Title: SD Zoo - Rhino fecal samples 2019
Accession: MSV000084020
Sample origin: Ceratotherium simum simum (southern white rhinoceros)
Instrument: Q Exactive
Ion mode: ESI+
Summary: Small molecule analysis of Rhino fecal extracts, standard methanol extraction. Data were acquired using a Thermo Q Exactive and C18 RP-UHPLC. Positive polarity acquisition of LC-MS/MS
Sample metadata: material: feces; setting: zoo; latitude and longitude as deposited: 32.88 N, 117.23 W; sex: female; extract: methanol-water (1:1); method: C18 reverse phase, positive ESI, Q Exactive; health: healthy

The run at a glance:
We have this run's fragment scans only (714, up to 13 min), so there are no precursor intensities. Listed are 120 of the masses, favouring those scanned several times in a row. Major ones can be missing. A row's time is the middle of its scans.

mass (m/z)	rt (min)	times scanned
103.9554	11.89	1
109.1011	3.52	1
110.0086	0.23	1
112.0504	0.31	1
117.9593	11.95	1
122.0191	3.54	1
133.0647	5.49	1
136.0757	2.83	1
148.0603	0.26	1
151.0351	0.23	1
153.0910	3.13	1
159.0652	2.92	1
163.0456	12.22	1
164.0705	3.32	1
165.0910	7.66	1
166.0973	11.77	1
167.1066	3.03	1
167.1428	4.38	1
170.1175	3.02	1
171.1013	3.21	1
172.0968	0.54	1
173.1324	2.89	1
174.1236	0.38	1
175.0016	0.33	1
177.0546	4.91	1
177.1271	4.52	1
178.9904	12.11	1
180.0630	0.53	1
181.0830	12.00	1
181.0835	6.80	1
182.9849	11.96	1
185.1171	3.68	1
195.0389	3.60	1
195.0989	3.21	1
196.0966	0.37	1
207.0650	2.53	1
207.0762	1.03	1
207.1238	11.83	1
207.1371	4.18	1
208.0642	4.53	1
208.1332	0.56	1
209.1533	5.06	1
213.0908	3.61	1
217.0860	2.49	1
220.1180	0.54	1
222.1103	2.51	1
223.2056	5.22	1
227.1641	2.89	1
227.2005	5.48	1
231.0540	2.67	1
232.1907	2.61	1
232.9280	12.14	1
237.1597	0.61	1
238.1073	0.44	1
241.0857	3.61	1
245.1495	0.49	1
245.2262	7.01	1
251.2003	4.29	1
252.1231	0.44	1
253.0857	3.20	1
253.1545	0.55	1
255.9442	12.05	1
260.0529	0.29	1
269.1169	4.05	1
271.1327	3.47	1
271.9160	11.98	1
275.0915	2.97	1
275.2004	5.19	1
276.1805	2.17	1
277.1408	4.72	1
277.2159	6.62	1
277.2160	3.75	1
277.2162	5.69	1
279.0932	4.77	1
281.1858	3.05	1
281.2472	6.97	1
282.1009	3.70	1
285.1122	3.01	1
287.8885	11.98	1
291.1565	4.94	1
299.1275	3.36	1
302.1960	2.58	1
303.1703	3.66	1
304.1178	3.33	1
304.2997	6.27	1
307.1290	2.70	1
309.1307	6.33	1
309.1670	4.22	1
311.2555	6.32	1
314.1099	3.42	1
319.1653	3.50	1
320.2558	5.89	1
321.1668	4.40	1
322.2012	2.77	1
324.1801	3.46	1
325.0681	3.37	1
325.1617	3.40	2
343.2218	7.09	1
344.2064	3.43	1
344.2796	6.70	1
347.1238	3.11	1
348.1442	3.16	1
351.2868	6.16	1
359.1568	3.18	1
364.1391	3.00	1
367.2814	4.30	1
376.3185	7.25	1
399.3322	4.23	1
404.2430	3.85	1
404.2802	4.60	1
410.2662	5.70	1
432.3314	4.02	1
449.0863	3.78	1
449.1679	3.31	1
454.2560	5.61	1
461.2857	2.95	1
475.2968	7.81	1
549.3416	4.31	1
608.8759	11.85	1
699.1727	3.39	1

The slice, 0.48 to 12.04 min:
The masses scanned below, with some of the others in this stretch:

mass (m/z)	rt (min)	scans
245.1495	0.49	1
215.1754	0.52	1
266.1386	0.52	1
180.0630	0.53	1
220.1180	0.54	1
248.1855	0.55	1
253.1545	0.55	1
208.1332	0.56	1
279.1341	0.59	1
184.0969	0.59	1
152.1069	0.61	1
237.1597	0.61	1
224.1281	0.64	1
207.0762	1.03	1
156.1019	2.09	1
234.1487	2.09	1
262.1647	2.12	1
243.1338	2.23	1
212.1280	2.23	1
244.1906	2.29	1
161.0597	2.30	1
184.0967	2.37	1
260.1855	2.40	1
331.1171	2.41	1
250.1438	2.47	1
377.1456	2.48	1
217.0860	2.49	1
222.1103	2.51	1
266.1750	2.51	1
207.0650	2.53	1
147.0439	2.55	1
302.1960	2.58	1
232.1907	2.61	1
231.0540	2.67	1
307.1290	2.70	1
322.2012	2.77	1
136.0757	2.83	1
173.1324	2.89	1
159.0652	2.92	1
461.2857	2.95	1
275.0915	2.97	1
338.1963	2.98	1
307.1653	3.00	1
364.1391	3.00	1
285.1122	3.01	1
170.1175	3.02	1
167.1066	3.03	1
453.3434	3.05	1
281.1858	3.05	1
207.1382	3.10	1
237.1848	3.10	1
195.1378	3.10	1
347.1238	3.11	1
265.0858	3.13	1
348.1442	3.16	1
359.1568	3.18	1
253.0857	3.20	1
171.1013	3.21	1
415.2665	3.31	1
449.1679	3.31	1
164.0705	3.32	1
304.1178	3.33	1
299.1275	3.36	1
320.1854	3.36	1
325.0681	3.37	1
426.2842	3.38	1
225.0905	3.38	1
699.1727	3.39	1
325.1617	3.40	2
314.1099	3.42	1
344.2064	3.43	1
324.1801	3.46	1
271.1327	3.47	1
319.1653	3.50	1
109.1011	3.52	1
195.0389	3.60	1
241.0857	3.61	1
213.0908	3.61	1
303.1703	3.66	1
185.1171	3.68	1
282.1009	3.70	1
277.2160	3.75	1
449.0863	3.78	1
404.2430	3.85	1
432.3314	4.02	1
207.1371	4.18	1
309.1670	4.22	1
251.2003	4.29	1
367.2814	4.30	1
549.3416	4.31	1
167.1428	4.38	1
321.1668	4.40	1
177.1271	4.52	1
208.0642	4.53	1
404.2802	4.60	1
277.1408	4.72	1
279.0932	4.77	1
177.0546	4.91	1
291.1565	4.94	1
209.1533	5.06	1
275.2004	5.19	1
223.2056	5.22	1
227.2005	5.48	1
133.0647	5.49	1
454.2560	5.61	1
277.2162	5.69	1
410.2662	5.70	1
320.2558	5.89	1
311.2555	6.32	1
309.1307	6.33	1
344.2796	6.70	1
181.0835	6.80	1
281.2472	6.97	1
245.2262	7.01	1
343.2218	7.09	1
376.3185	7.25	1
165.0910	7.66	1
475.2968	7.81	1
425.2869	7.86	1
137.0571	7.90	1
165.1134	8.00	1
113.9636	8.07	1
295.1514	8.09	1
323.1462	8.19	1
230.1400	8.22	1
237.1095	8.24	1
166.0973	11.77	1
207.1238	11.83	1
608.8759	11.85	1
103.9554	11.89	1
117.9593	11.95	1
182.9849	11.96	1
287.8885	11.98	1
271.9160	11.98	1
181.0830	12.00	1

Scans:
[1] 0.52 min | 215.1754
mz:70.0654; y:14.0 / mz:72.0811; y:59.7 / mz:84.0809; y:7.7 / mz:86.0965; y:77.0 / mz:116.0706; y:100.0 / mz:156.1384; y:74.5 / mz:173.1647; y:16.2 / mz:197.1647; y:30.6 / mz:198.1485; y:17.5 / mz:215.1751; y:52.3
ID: Likely formula C11H22N2O2 ([M+H]+, ion C11H23N2O2+). Confidence 0.78.
Peaks:
  70.0654 C4H8N+
  72.0811 C4H10N+
  84.0809 C5H10N+
  86.0965 C5H12N+
  116.0706 C5H10NO2+ (C6H13N lost)
  156.1384 C9H18NO+ (C2H5NO lost)
  173.1647 C9H21N2O+ (C2H2O lost)
  197.1647 C11H21N2O+ (H2O lost)
  198.1485 C11H20NO2+ (NH3 lost)
  215.1751 C11H23N2O2+ precursor

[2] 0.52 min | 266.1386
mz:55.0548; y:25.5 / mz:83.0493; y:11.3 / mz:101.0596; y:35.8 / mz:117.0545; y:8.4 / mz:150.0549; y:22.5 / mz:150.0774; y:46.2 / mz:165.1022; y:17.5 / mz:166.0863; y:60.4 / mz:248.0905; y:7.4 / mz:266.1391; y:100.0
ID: Tentative composition C14H20NO4+. Confidence 0.75.
Peaks:
  55.0548 C4H7+
  83.0493 C5H7O+
  101.0596 C5H9O2+
  117.0545 C5H9O3+
  150.0549 C8H8NO2+
  166.0863 C9H12NO2+
  266.1391 C14H20NO4+ precursor

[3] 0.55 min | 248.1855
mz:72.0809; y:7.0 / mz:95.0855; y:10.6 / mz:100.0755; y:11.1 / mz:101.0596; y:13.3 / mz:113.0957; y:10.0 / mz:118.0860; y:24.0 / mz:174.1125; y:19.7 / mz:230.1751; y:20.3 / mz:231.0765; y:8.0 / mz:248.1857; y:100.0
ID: Composition C12H26NO4+; not identified further. Confidence 0.95.
Peaks:
  72.0809 C4H10N+
  95.0855 C7H11+
  100.0755 C5H10NO+
  101.0596 C5H9O2+
  113.0957 C7H13O+
  118.0860 C5H12NO2+
  174.1125 C8H16NO3+ (C4H10O lost)
  230.1751 C12H24NO3+ (H2O lost)
  248.1857 C12H26NO4+ precursor

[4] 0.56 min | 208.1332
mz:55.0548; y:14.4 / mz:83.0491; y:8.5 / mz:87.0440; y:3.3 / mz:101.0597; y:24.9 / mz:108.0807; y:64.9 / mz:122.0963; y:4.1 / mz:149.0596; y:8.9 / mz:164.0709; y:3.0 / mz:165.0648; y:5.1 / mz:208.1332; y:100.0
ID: Composition C12H18NO2+; not identified further. Confidence 1.00.
Peaks:
  55.0548 C4H7+
  83.0491 C5H7O+
  87.0440 C4H7O2+
  101.0597 C5H9O2+
  108.0807 C7H10N+
  122.0963 C8H12N+ (C4H6O2 lost)
  149.0596 C9H9O2+ (C3H9N lost)
  164.0709 C9H10NO2+ (C3H8 lost)
  208.1332 C12H18NO2+ precursor

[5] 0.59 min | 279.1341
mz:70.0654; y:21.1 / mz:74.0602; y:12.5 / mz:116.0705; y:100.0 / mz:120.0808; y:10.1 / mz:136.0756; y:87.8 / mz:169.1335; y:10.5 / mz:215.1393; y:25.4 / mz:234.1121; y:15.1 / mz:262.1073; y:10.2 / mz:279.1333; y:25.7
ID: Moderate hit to tyrosyl-proline, NC(Cc1ccc(O)cc1)C(=O)N1CCCC1C(=O)O; C14H18N2O4 as [M+H]+. The formula is firmer than the structure.
Peaks:
  70.0654 C4H8N+
  116.0705 C5H10NO2+
  120.0808 C8H10N+
  136.0756 C8H10NO+
  234.1121 C13H16NO3+ (CH3NO lost)
  262.1073 C14H16NO4+ (NH3 lost)
  279.1333 C14H19N2O4+ precursor

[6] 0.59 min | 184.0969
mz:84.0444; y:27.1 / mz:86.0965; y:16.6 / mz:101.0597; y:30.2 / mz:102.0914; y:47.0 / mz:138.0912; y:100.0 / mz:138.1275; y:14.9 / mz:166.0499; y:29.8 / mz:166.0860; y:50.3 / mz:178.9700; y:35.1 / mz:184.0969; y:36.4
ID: Composition C9H14NO3+; not identified further. Possibly formed in the source. Confidence 1.00.
Peaks:
  84.0444 C4H6NO+
  86.0965 C5H12N+ (C4H2O3 lost)
  101.0597 C5H9O2+ (C4H5NO lost)
  102.0914 C5H12NO+ (C4H2O2 lost)
  138.0912 C8H12NO+ (CH2O2 lost)
  166.0860 C9H12NO2+ (H2O lost)
  184.0969 C9H14NO3+ precursor

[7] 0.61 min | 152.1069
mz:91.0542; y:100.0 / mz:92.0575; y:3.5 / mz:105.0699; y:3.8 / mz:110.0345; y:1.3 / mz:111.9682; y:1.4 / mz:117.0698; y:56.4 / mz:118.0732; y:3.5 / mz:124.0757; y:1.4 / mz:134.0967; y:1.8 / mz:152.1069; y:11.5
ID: Composition C9H14NO+; not identified further. Confidence 1.00. Likely class: Benzene and substituted derivatives.
Peaks:
  91.0542 C7H7+ (C2H7NO lost)
  117.0698 C9H9+ (H2O + NH3 lost)
  152.1069 C9H14NO+ precursor

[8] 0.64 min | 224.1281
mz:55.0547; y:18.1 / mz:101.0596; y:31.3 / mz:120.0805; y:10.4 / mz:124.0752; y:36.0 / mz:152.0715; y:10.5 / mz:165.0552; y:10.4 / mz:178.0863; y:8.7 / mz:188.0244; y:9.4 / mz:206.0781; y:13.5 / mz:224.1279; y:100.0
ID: Composition C12H18NO3+; not identified further. Confidence 0.95.
Peaks:
  55.0547 C4H7+
  101.0596 C5H9O2+
  120.0805 C8H10N+
  124.0752 C7H10NO+
  152.0715 C8H10NO2+ (C4H8O lost)
  165.0552 C9H9O3+ (C3H9N lost)
  178.0863 C10H12NO2+ (C2H6O lost)
  224.1279 C12H18NO3+ precursor

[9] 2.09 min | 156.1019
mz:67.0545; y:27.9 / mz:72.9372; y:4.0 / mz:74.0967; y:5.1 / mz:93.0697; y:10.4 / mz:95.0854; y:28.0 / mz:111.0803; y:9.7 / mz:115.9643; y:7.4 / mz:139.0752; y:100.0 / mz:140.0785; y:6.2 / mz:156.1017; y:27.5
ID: Composition C8H14NO2+; not identified further. Confidence 0.99.
Peaks:
  67.0545 C5H7+ (C3H7NO2 lost)
  74.0967 C4H12N+ (C4H2O2 lost)
  93.0697 C7H9+ (CH5NO2 lost)
  95.0854 C7H11+ (CH3NO2 lost)
  111.0803 C7H11O+ (CH3NO lost)
  139.0752 C8H11O2+ (NH3 lost)
  156.1017 C8H14NO2+ precursor

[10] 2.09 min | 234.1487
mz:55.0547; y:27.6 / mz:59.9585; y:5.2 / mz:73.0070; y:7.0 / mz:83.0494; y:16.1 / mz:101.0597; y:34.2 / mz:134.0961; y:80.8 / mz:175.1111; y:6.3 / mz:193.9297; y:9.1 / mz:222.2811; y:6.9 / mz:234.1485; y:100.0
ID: Composition C14H20NO2+; not identified further. Confidence 1.00.
Peaks:
  55.0547 C4H7+
  83.0494 C5H7O+
  101.0597 C5H9O2+
  134.0961 C9H12N+
  175.1111 C12H15O+ (C2H5NO lost)
  234.1485 C14H20NO2+ precursor

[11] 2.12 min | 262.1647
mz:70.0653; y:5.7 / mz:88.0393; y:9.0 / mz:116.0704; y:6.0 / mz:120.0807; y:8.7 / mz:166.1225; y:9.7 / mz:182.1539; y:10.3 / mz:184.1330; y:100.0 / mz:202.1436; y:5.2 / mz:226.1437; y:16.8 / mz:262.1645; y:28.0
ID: Likely formula C12H23NO5 ([M+H]+, ion C12H24NO5+). Confidence 0.98.
Peaks:
  70.0653 C4H8N+
  88.0393 C3H6NO2+
  116.0704 C5H10NO2+
  120.0807 C8H10N+
  166.1225 C10H16NO+
  182.1539 C11H20NO+ (CH4O4 lost)
  184.1330 C10H18NO2+ (C2H6O3 lost)
  202.1436 C10H20NO3+ (C2H4O2 lost)
  226.1437 C12H20NO3+ (2 H2O lost)
  262.1645 C12H24NO5+ precursor

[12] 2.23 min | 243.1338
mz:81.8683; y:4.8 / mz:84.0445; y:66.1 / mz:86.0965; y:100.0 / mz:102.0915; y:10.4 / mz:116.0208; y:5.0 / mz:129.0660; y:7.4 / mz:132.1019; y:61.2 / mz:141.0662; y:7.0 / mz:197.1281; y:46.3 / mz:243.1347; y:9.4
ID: Likely formula C11H18N2O4 ([M+H]+, ion C11H19N2O4+). Confidence 0.81. Likely class: Carboxylic acids and derivatives.
Peaks:
  84.0445 C4H6NO+
  86.0965 C5H12N+
  102.0915 C5H12NO+
  129.0660 C5H9N2O2+
  132.1019 C6H14NO2+
  141.0662 C6H9N2O2+
  197.1281 C10H17N2O2+ (CH2O2 lost)
  243.1347 C11H19N2O4+ precursor
Structure candidates for C11H18N2O4 [M+H]+, most likely first:
  3-(5-butan-2-yl-3,6-dioxopiperazin-2-yl)propanoic acid, CCC(C)C1NC(=O)C(CCC(=O)O)NC1=O (0.07)
  PyroglutamylIsoleucine, CCC(C)C(NC(=O)C1CCC(=O)N1)C(=O)O (0.06)
  Pyroglutamylleucine, CC(C)CC(NC(=O)C1CCC(=O)N1)C(=O)O (0.05)
  not listed (0.82)

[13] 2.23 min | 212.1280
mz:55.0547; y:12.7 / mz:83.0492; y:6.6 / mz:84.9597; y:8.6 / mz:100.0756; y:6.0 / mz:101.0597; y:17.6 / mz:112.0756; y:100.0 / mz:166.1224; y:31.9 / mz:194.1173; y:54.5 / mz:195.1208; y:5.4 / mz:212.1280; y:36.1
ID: Composition C11H18NO3+; not identified further. Confidence 1.00.
Peaks:
  55.0547 C4H7+
  83.0492 C5H7O+
  100.0756 C5H10NO+
  101.0597 C5H9O2+
  112.0756 C6H10NO+
  166.1224 C10H16NO+ (CH2O2 lost)
  194.1173 C11H16NO2+ (H2O lost)
  212.1280 C11H18NO3+ precursor

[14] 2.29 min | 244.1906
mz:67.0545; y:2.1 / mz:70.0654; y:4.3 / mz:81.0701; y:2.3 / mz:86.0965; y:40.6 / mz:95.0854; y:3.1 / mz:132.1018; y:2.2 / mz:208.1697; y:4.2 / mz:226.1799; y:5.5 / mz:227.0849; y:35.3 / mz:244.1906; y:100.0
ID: Composition C13H26NO3+; not identified further. Confidence 0.99.
Peaks:
  67.0545 C5H7+
  70.0654 C4H8N+
  81.0701 C6H9+
  86.0965 C5H12N+
  95.0854 C7H11+
  132.1018 C6H14NO2+
  208.1697 C13H22NO+ (2 H2O lost)
  226.1799 C13H24NO2+ (H2O lost)
  244.1906 C13H26NO3+ precursor

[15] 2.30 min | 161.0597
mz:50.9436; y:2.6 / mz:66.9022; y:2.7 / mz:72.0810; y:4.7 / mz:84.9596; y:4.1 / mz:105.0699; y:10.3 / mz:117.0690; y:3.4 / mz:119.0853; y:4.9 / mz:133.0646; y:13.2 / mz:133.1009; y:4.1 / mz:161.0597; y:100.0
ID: Composition C10H9O2+; not identified further. Confidence 1.00.
Peaks:
  105.0699 C8H9+ (C2O2 lost)
  117.0690 C9H9+ (CO2 lost)
  133.0646 C9H9O+ (CO lost)
  161.0597 C10H9O2+ precursor

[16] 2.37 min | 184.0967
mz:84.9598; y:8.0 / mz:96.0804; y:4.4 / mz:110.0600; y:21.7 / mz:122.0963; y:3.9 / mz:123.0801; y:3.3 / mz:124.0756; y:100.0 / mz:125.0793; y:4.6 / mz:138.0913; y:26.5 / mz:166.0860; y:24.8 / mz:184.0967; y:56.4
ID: Likely formula C9H13NO3 ([M+H]+, ion C9H14NO3+). Confidence 0.92.
Peaks:
  96.0804 C6H10N+ (C3H4O3 lost)
  110.0600 C6H8NO+ (C3H6O2 lost)
  124.0756 C7H10NO+ (C2H4O2 lost)
  138.0913 C8H12NO+ (CH2O2 lost)
  166.0860 C9H12NO2+ (H2O lost)
  184.0967 C9H14NO3+ precursor
Structure candidates for C9H13NO3 [M+H]+, most likely first:
  CC1(C)OC(=O)C2C(=O)NCCC21 (0.07)
  O=C(O)CC12CCCN1C(=O)CC2 (in silico) (0.04)
  not listed (0.89)

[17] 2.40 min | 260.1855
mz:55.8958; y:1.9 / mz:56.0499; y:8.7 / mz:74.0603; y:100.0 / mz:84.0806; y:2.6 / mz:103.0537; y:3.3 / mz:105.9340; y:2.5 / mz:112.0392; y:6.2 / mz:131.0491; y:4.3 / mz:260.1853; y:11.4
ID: Tentative composition C13H26NO4+. Confidence 0.86.
Peaks:
  56.0499 C3H6N+
  74.0603 C3H8NO+
  112.0392 C5H6NO2+
  131.0491 C9H7O+
  260.1853 C13H26NO4+ precursor

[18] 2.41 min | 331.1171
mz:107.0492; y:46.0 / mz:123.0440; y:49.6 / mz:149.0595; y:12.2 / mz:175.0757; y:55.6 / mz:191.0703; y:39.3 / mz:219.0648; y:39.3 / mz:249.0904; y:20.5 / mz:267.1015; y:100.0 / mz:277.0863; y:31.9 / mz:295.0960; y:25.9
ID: Best formula C18H18O6 as [M+H]+; not identified further.
Peaks:
  107.0492 C7H7O+
  123.0440 C7H7O2+
  149.0595 C9H9O2+
  175.0757 C11H11O2+
  191.0703 C11H11O3+
  219.0648 C12H11O4+
  249.0904 C17H13O2+
  267.1015 C17H15O3+ (CH2O2 + H2O lost)
  277.0863 C18H13O3+ (3 H2O lost)
  295.0960 C18H15O4+ (2 H2O lost)

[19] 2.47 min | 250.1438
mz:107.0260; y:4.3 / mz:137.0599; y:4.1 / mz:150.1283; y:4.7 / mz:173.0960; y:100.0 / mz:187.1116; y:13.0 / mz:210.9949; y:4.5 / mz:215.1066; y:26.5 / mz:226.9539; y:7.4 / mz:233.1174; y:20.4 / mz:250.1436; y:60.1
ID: Composition C14H20NO3+; not identified further. Confidence 1.00.
Peaks:
  137.0599 C8H9O2+
  150.1283 C10H16N+
  173.0960 C12H13O+ (C2H7NO2 lost)
  187.1116 C13H15O+ (CH5NO2 lost)
  215.1066 C14H15O2+ (H2O + NH3 lost)
  233.1174 C14H17O3+ (NH3 lost)
  250.1436 C14H20NO3+ precursor

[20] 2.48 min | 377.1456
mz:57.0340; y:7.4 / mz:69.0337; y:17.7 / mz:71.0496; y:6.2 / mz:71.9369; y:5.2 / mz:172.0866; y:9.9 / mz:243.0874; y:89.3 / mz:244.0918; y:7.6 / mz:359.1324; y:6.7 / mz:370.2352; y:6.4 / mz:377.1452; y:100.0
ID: [M+H]+ of C17H20N4O6: Riboflavin, Cc1cc2nc3c(=O)[nH]c(=O)nc-3n(CC(O)C(O)C(O)CO)c2cc1C. Confidence 0.91. Likely class: Pteridines and derivatives.
Peaks:
  57.0340 C3H5O+
  69.0337 C4H5O+
  71.0496 C4H7O+
  172.0866 C10H10N3+
  243.0874 C12H11N4O2+ (piece *n1c2nc(=O)[nH]c(=O)c-2nc2cc(C)c(C)cc21)
  377.1452 C17H21N4O6+ precursor
Structure candidates for C17H20N4O6 [M+H]+, most likely first:
  Riboflavin, Cc1cc2nc3c(=O)[nH]c(=O)nc-3n(CC(O)C(O)C(O)CO)c2cc1C (0.91)
  not listed (0.09)

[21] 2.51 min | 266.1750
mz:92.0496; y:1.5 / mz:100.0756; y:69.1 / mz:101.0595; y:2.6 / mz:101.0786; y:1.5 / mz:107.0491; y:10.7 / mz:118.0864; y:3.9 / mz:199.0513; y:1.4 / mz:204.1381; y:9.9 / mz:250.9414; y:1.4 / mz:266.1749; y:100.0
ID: Composition C15H24NO3+; not identified further. Confidence 1.00.
Peaks:
  100.0756 C5H10NO+
  107.0491 C7H7O+
  118.0864 C5H12NO2+
  204.1381 C13H18NO+ (C2H6O2 lost)
  266.1749 C15H24NO3+ precursor

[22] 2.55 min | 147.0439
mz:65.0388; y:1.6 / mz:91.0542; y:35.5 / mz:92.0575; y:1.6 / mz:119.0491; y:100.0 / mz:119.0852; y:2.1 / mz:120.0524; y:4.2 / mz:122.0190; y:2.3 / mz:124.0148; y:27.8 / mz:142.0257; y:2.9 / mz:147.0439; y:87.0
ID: Composition C9H7O2+; not identified further. Confidence 1.00.
Peaks:
  91.0542 C7H7+ (C2O2 lost)
  119.0491 C8H7O+ (CO lost)
  147.0439 C9H7O2+ precursor

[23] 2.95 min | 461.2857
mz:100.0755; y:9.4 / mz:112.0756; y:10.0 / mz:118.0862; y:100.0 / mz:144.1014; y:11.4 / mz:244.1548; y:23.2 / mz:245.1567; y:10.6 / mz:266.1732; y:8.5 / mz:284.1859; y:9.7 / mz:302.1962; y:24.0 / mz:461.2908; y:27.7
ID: Ranked ion formulas (unconfirmed): C22H41N2O8+, score 0.25. Small ions: 118.0862 C5H12NO2+, 112.0756 C6H10NO+, 100.0755 C5H10NO+.

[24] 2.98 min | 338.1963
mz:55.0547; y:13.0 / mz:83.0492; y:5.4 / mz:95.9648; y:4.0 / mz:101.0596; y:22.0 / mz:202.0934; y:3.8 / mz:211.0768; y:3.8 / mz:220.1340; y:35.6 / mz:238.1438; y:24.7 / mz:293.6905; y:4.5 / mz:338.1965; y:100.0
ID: Composition C18H28NO5+; not identified further. Confidence 0.99.
Peaks:
  55.0547 C4H7+
  83.0492 C5H7O+
  101.0596 C5H9O2+
  220.1340 C13H18NO2+
  238.1438 C13H20NO3+
  338.1965 C18H28NO5+ precursor
Structure candidates for C18H27NO5 [M+H]+, most likely first:
  Neosarranicine, CC=C(C)C(=O)OC1CCN2CCC(COC(=O)C(=CC)CO)C12 (0.11)
  3,6-tigloyloxy-7-hydroxytropane, CC=C(C)C(=O)OC1CC2C(O)C(OC(=O)C(C)=CC)C(C1)N2C (0.06)
  not listed (0.83)

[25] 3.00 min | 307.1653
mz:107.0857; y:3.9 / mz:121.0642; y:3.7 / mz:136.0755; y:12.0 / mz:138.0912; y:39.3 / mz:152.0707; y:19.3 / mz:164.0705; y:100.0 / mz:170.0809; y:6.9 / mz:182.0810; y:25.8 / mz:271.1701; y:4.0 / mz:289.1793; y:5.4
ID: Composition C16H23N2O4+; not identified further. Confidence 0.99.
Peaks:
  136.0755 C8H10NO+
  138.0912 C8H12NO+
  152.0707 C8H10NO2+
  164.0705 C9H10NO2+
  170.0809 C8H12NO3+
  182.0810 C9H12NO3+

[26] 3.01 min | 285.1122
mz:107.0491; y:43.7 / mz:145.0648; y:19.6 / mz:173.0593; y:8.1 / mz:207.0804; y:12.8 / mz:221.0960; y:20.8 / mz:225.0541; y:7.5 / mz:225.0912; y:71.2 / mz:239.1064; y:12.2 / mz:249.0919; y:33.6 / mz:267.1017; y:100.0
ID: Composition C17H17O4+; not identified further. Confidence 1.00.
Peaks:
  107.0491 C7H7O+
  145.0648 C10H9O+
  173.0593 C11H9O2+
  207.0804 C15H11O+ (C2H6O3 lost)
  221.0960 C16H13O+ (CH2O2 + H2O lost)
  225.0541 C14H9O3+ (C3H8O lost)
  225.0912 C15H13O2+ (C2H4O2 lost)
  239.1064 C16H15O2+ (CH2O2 lost)
  249.0919 C17H13O2+ (2 H2O lost)
  267.1017 C17H15O3+ (H2O lost)

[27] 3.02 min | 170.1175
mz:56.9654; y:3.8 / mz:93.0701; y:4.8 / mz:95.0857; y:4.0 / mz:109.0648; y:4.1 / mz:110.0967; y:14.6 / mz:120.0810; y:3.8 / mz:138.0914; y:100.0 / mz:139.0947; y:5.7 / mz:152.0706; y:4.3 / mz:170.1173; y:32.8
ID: Composition C9H16NO2+; not identified further. Confidence 1.00.
Peaks:
  93.0701 C7H9+ (C2H7NO2 lost)
  95.0857 C7H11+ (C2H5NO2 lost)
  109.0648 C7H9O+ (C2H7NO lost)
  110.0967 C7H12N+ (C2H4O2 lost)
  138.0914 C8H12NO+ (CH4O lost)
  170.1173 C9H16NO2+ precursor

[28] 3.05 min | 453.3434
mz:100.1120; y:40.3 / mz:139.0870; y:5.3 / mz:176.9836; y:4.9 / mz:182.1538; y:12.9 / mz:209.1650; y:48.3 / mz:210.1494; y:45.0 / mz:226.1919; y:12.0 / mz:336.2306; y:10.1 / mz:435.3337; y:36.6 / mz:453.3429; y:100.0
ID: Composition C24H45N4O4+; not identified further. Confidence 1.00. Likely class: Lactams.
Peaks:
  100.1120 C6H14N+
  139.0870 C7H11N2O+
  182.1538 C11H20NO+
  209.1650 C12H21N2O+
  210.1494 C12H20NO2+
  226.1919 C12H24N3O+
  435.3337 C24H43N4O3+ (H2O lost)
  453.3429 C24H45N4O4+ precursor

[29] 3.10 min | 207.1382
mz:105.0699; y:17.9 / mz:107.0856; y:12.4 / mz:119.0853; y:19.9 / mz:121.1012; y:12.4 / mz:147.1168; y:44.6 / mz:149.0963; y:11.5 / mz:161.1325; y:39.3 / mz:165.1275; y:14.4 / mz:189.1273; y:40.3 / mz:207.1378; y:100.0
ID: Composition C13H19O2+; not identified further. Confidence 1.00.
Peaks:
  105.0699 C8H9+
  107.0856 C8H11+
  119.0853 C9H11+ (C4H8O2 lost)
  121.1012 C9H13+ (C4H6O2 lost)
  147.1168 C11H15+ (C2H4O2 lost)
  149.0963 C10H13O+ (C3H6O lost)
  161.1325 C12H17+ (CH2O2 lost)
  165.1275 C11H17O+ (C2H2O lost)
  189.1273 C13H17O+ (H2O lost)
  207.1378 C13H19O2+ precursor

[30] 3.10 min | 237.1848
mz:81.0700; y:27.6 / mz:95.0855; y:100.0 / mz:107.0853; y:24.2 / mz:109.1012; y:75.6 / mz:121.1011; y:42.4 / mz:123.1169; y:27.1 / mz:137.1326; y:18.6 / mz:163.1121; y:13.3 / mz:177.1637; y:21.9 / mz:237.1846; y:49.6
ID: Composition C15H25O2+; not identified further. Confidence 1.00.
Peaks:
  81.0700 C6H9+
  95.0855 C7H11+
  107.0853 C8H11+
  109.1012 C8H13+
  121.1011 C9H13+
  123.1169 C9H15+
  137.1326 C10H17+
  163.1121 C11H15O+ (C4H10O lost)
  177.1637 C13H21+ (C2H4O2 lost)
  237.1846 C15H25O2+ precursor

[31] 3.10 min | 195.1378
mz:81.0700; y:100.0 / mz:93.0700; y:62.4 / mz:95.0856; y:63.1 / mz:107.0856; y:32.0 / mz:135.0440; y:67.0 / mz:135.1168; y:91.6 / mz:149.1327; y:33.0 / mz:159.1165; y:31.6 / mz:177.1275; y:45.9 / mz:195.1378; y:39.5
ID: Likely formula C12H18O2 ([M+H]+, ion C12H19O2+). Confidence 0.92.
Peaks:
  81.0700 C6H9+
  93.0700 C7H9+
  95.0856 C7H11+
  107.0856 C8H11+ (C4H8O2 lost)
  135.1168 C10H15+ (C2H4O2 lost)
  149.1327 C11H17+ (CH2O2 lost)
  159.1165 C12H15+ (2 H2O lost)
  177.1275 C12H17O+ (H2O lost)
  195.1378 C12H19O2+ precursor

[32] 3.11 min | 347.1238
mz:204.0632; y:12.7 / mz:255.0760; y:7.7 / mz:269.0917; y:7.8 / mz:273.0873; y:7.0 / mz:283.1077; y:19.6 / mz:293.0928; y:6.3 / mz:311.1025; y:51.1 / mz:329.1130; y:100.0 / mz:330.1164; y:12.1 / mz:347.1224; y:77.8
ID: Likely formula C17H18N2O6 ([M+H]+, ion C17H19N2O6+). Confidence 0.90.
Peaks:
  255.0760 C14H11N2O3+ (C3H8O3 lost)
  269.0917 C15H13N2O3+ (C2H6O3 lost)
  273.0873 C14H13N2O4+ (C3H6O2 lost)
  283.1077 C16H15N2O3+ (CH2O2 + H2O lost)
  293.0928 C17H13N2O3+ (3 H2O lost)
  311.1025 C17H15N2O4+ (2 H2O lost)
  329.1130 C17H17N2O5+ (H2O lost)
  347.1224 C17H19N2O6+ precursor
Structure candidates for C17H18N2O6 [M+H]+, most likely first:
  O=Cc1cc(CCC(=O)O)c(Cc2[nH]c(C=O)cc2CCC(=O)O)[nH]1 (0.21)
  not listed (0.79)

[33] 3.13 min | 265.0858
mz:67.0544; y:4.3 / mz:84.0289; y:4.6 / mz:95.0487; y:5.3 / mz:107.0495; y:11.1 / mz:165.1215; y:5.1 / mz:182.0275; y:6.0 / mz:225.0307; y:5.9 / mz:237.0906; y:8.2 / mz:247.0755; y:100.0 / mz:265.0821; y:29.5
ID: Composition C17H13O3+; not identified further. Confidence 0.99.
Peaks:
  67.0544 C5H7+
  95.0487 C6H7O+
  107.0495 C7H7O+
  237.0906 C16H13O2+ (CO lost)
  247.0755 C17H11O2+ (H2O lost)

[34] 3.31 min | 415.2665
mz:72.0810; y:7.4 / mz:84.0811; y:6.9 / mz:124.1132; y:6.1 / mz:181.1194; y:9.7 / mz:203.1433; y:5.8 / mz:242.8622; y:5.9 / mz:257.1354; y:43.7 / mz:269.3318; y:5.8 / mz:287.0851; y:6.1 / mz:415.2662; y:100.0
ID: Small ions: 84.0811 C5H10N+, 72.0810 C4H10N+. Commonly read as 84.0811 (lysine or pipecolate immonium), though other structures fit.

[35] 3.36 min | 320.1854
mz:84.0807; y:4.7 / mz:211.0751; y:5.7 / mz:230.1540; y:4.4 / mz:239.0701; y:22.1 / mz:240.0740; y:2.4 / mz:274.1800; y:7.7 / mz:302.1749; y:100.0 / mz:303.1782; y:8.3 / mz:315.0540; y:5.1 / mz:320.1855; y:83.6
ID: Likely formula C18H25NO4 ([M+H]+, ion C18H26NO4+). Confidence 0.74.
Peaks:
  84.0807 C5H10N+
  230.1540 C15H20NO+ (C3H6O3 lost)
  274.1800 C17H24NO2+ (CH2O2 lost)
  302.1749 C18H24NO3+ (H2O lost)
  320.1855 C18H26NO4+ precursor

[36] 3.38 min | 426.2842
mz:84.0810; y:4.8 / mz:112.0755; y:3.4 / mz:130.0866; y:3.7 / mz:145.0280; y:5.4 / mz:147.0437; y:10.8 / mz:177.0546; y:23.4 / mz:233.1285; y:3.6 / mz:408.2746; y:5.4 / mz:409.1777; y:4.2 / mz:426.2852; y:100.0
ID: Tentative composition C23H40NO6+. This scan alone may not settle the call. Confidence 0.70.
Peaks:
  84.0810 C5H10N+
  112.0755 C6H10NO+
  130.0866 C6H12NO2+
  145.0280 C9H5O2+
  147.0437 C9H7O2+
  177.0546 C10H9O3+
  408.2746 C23H38NO5+ (H2O lost)
  426.2852 C23H40NO6+ precursor

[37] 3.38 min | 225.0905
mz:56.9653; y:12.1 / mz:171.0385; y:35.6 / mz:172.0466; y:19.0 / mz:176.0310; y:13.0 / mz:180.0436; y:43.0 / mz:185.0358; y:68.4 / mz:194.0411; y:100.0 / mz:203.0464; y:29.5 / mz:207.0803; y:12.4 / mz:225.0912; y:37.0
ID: Composition C15H13O2+; not identified further. This scan alone may not settle the call. Some main peaks are unassigned, so the spectrum may be mixed.

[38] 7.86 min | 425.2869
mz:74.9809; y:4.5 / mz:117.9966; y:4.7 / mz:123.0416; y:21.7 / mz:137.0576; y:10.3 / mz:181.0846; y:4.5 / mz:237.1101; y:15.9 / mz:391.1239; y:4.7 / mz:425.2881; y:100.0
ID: Tentative composition C22H42NaO6+. Confidence 0.51.
Peaks:
  123.0416 C5H8NaO2+
  137.0576 C6H10NaO2+
  237.1101 C11H18NaO4+
  425.2881 C22H42NaO6+ precursor

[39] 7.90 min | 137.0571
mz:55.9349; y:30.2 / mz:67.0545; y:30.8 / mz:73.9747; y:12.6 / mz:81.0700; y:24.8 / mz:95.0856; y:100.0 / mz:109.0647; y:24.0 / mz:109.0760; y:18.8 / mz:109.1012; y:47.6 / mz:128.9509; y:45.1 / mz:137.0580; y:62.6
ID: Tentative composition C6H10NaO2+. Possibly formed in the source.

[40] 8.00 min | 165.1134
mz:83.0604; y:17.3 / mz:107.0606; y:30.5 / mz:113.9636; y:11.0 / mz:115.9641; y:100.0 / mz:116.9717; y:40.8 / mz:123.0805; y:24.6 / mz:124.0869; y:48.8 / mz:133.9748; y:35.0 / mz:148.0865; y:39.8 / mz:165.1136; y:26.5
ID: Tentative composition C8H13N4+.

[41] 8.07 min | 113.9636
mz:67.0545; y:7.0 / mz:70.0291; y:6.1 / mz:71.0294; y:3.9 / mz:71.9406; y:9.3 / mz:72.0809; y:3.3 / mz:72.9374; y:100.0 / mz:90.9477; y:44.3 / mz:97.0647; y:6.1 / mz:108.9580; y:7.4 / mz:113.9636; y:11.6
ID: Probably not a sample metabolite as such: iron adduct ion, FeC2H4NO+. Confidence 0.97.

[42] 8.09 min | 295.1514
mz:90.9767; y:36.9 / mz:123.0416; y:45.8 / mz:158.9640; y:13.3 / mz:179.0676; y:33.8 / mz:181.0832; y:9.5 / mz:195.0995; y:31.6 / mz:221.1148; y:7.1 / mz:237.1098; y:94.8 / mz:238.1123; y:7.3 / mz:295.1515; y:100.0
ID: Likely formula C14H24O5 ([M+Na]+, ion C14H24NaO5+). Confidence 0.81.
Peaks:
  123.0416 C5H8NaO2+
  179.0676 C8H12NaO3+
  181.0832 C8H14NaO3+
  195.0995 C9H16NaO3+
  221.1148 C11H18NaO3+ (C3H6O2 lost)
  237.1098 C11H18NaO4+ (C3H6O lost)
  295.1515 C14H24NaO5+ precursor
Structure candidates for C14H24O5 [M+Na]+, most likely first:
  CC(CC1COC(C)(C)O1)C1OC(C)(C)OC1C=O (0.10)
  CC=CC1OC(C)(C)OC1C(O)C1COC(C)(C)O1 (0.05)
  not listed (0.85)

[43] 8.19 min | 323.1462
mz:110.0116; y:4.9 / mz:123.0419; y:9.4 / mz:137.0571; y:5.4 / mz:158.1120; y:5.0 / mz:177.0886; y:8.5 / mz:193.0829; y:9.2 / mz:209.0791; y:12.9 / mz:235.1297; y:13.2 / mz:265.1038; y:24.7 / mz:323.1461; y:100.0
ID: Likely formula C15H24O6 ([M+Na]+, ion C15H24NaO6+). Confidence 0.84.
Peaks:
  123.0419 C5H8NaO2+
  137.0571 C6H10NaO2+
  177.0886 C9H14NaO2+
  193.0829 C9H14NaO3+
  209.0791 C9H14NaO4+
  235.1297 C12H20NaO3+ (C3H4O3 lost)
  265.1038 C12H18NaO5+ (C3H6O lost)
  323.1461 C15H24NaO6+ precursor

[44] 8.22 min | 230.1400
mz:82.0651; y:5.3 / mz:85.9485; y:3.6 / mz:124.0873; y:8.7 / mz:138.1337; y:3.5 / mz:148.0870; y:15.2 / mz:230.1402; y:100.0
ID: Tentative composition C12H16N5+. Confidence 0.81.
Peaks:
  82.0651 C5H8N+
  124.0873 C6H10N3+
  148.0870 C8H10N3+ (C4H6N2 lost)
  230.1402 C12H16N5+ precursor

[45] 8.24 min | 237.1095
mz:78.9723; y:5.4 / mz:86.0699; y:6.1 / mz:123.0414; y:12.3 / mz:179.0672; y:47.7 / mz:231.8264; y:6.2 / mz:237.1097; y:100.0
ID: Tentative composition C11H18NaO4+. Confidence 0.81.
Peaks:
  123.0414 C5H8NaO2+
  179.0672 C8H12NaO3+ (C3H6O lost)
  237.1097 C11H18NaO4+ precursor

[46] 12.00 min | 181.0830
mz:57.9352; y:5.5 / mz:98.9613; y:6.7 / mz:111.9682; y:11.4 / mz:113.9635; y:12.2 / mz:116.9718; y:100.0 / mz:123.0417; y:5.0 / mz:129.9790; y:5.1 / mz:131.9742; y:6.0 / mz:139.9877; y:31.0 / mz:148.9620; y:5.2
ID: Likely inorganic or metal-containing ion. This scan alone may not settle the call. Confidence 0.72.

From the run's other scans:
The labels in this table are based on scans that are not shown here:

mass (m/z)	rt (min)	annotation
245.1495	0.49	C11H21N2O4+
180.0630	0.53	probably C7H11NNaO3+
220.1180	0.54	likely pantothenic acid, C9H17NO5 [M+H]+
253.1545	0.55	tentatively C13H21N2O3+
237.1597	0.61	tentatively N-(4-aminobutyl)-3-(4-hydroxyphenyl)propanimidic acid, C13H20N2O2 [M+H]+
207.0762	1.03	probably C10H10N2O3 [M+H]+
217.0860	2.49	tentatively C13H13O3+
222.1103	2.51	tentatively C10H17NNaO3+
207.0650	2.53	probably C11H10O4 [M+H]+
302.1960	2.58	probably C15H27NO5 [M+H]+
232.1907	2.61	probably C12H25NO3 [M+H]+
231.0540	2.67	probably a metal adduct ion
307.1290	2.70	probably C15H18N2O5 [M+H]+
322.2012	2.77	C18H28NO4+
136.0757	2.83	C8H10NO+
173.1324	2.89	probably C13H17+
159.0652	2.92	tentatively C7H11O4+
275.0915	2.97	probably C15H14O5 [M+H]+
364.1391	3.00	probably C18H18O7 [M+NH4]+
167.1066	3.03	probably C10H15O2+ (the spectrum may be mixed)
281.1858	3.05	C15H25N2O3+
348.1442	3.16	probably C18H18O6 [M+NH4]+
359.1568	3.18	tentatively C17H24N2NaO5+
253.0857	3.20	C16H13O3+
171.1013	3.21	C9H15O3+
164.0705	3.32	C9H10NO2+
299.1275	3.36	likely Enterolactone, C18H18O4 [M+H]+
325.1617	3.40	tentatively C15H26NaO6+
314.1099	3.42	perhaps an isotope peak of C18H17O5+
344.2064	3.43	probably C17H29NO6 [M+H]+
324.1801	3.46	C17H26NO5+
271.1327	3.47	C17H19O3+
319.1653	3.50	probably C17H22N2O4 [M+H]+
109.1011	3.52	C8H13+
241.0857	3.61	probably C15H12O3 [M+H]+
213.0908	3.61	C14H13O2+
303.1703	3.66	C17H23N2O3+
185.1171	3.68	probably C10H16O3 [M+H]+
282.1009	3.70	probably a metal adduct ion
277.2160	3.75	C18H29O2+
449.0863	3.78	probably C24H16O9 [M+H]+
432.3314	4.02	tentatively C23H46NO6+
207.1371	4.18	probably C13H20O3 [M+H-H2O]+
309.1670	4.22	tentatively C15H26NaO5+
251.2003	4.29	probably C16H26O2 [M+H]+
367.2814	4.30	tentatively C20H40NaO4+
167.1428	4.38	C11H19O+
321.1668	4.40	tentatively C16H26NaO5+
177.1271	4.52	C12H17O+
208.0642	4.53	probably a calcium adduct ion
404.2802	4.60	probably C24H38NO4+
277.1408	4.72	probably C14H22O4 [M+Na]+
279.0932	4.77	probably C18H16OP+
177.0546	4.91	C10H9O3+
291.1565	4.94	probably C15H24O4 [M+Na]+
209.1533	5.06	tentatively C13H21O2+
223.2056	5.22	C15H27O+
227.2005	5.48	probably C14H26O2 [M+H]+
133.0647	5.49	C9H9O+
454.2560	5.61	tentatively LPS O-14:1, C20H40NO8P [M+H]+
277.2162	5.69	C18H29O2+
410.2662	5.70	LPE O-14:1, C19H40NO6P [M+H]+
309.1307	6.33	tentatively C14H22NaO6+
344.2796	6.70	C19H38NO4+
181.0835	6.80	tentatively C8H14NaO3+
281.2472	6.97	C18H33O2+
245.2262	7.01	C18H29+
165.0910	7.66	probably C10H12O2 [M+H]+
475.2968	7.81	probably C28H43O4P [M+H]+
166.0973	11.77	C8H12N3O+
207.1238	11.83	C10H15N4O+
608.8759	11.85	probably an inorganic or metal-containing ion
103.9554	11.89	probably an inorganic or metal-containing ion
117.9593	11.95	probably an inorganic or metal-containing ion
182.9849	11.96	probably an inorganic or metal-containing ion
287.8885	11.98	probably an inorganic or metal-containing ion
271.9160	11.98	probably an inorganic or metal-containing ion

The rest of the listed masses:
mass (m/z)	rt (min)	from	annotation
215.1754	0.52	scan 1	probably C11H22N2O2 [M+H]+
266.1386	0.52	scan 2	tentatively C14H20NO4+
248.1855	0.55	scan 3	C12H26NO4+
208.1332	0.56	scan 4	C12H18NO2+
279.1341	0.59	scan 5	tentatively tyrosyl-proline or an isomer, C14H18N2O4 [M+H]+
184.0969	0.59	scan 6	C9H14NO3+
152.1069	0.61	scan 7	C9H14NO+
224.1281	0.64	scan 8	C12H18NO3+
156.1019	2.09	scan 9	C8H14NO2+
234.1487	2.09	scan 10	C14H20NO2+
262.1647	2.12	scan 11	probably C12H23NO5 [M+H]+
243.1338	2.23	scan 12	probably C11H18N2O4 [M+H]+
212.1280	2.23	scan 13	C11H18NO3+
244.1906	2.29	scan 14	C13H26NO3+
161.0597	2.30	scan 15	C10H9O2+
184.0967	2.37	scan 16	probably C9H13NO3 [M+H]+
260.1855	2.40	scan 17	tentatively C13H26NO4+
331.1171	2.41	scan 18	probably C18H18O6 [M+H]+
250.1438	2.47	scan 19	C14H20NO3+
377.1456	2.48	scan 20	Riboflavin, C17H20N4O6 [M+H]+
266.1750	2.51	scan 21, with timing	probably [M+H-2H2O]+ of the molecule that gives 302.1960 (C15H27NO5)
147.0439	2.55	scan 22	C9H7O2+
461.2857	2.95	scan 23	unknown
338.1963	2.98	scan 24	C18H28NO5+
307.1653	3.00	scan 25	C16H23N2O4+
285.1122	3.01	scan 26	C17H17O4+
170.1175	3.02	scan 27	C9H16NO2+
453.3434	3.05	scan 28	C24H45N4O4+
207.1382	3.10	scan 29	C13H19O2+
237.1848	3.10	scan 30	C15H25O2+
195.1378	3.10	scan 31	probably C12H18O2 [M+H]+
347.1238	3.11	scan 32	probably C17H18N2O6 [M+H]+
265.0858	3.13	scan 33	C17H13O3+
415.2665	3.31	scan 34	unknown
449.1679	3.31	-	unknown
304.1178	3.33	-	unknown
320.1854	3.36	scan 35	probably C18H25NO4 [M+H]+
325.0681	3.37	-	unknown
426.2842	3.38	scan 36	tentatively C23H40NO6+
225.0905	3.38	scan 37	probably C15H13O2+ (the spectrum may be mixed)
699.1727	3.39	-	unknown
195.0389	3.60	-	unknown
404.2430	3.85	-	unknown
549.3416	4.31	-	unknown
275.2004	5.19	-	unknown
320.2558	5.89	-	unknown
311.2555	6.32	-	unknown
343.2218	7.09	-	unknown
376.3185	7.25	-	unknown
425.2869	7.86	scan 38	tentatively C22H42NaO6+
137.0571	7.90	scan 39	tentatively C6H10NaO2+
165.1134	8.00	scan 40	tentatively C8H13N4+
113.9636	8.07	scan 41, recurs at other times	probably an iron adduct ion (perhaps background, or a peak's tail)
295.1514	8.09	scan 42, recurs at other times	probably C14H24O5 [M+Na]+ (perhaps background, or a peak's tail)
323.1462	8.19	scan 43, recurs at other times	probably C15H24O6 [M+Na]+ (perhaps background, or a peak's tail)
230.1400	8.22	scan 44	tentatively C12H16N5+
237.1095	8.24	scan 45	tentatively C11H18NaO4+
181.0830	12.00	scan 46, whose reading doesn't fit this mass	unknown

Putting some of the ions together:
- At 2.58 min, 2 masses probably come from one molecule, C15H27NO5: 302.1960 [M+H]+ and 266.1750 [M+H-2H2O]+.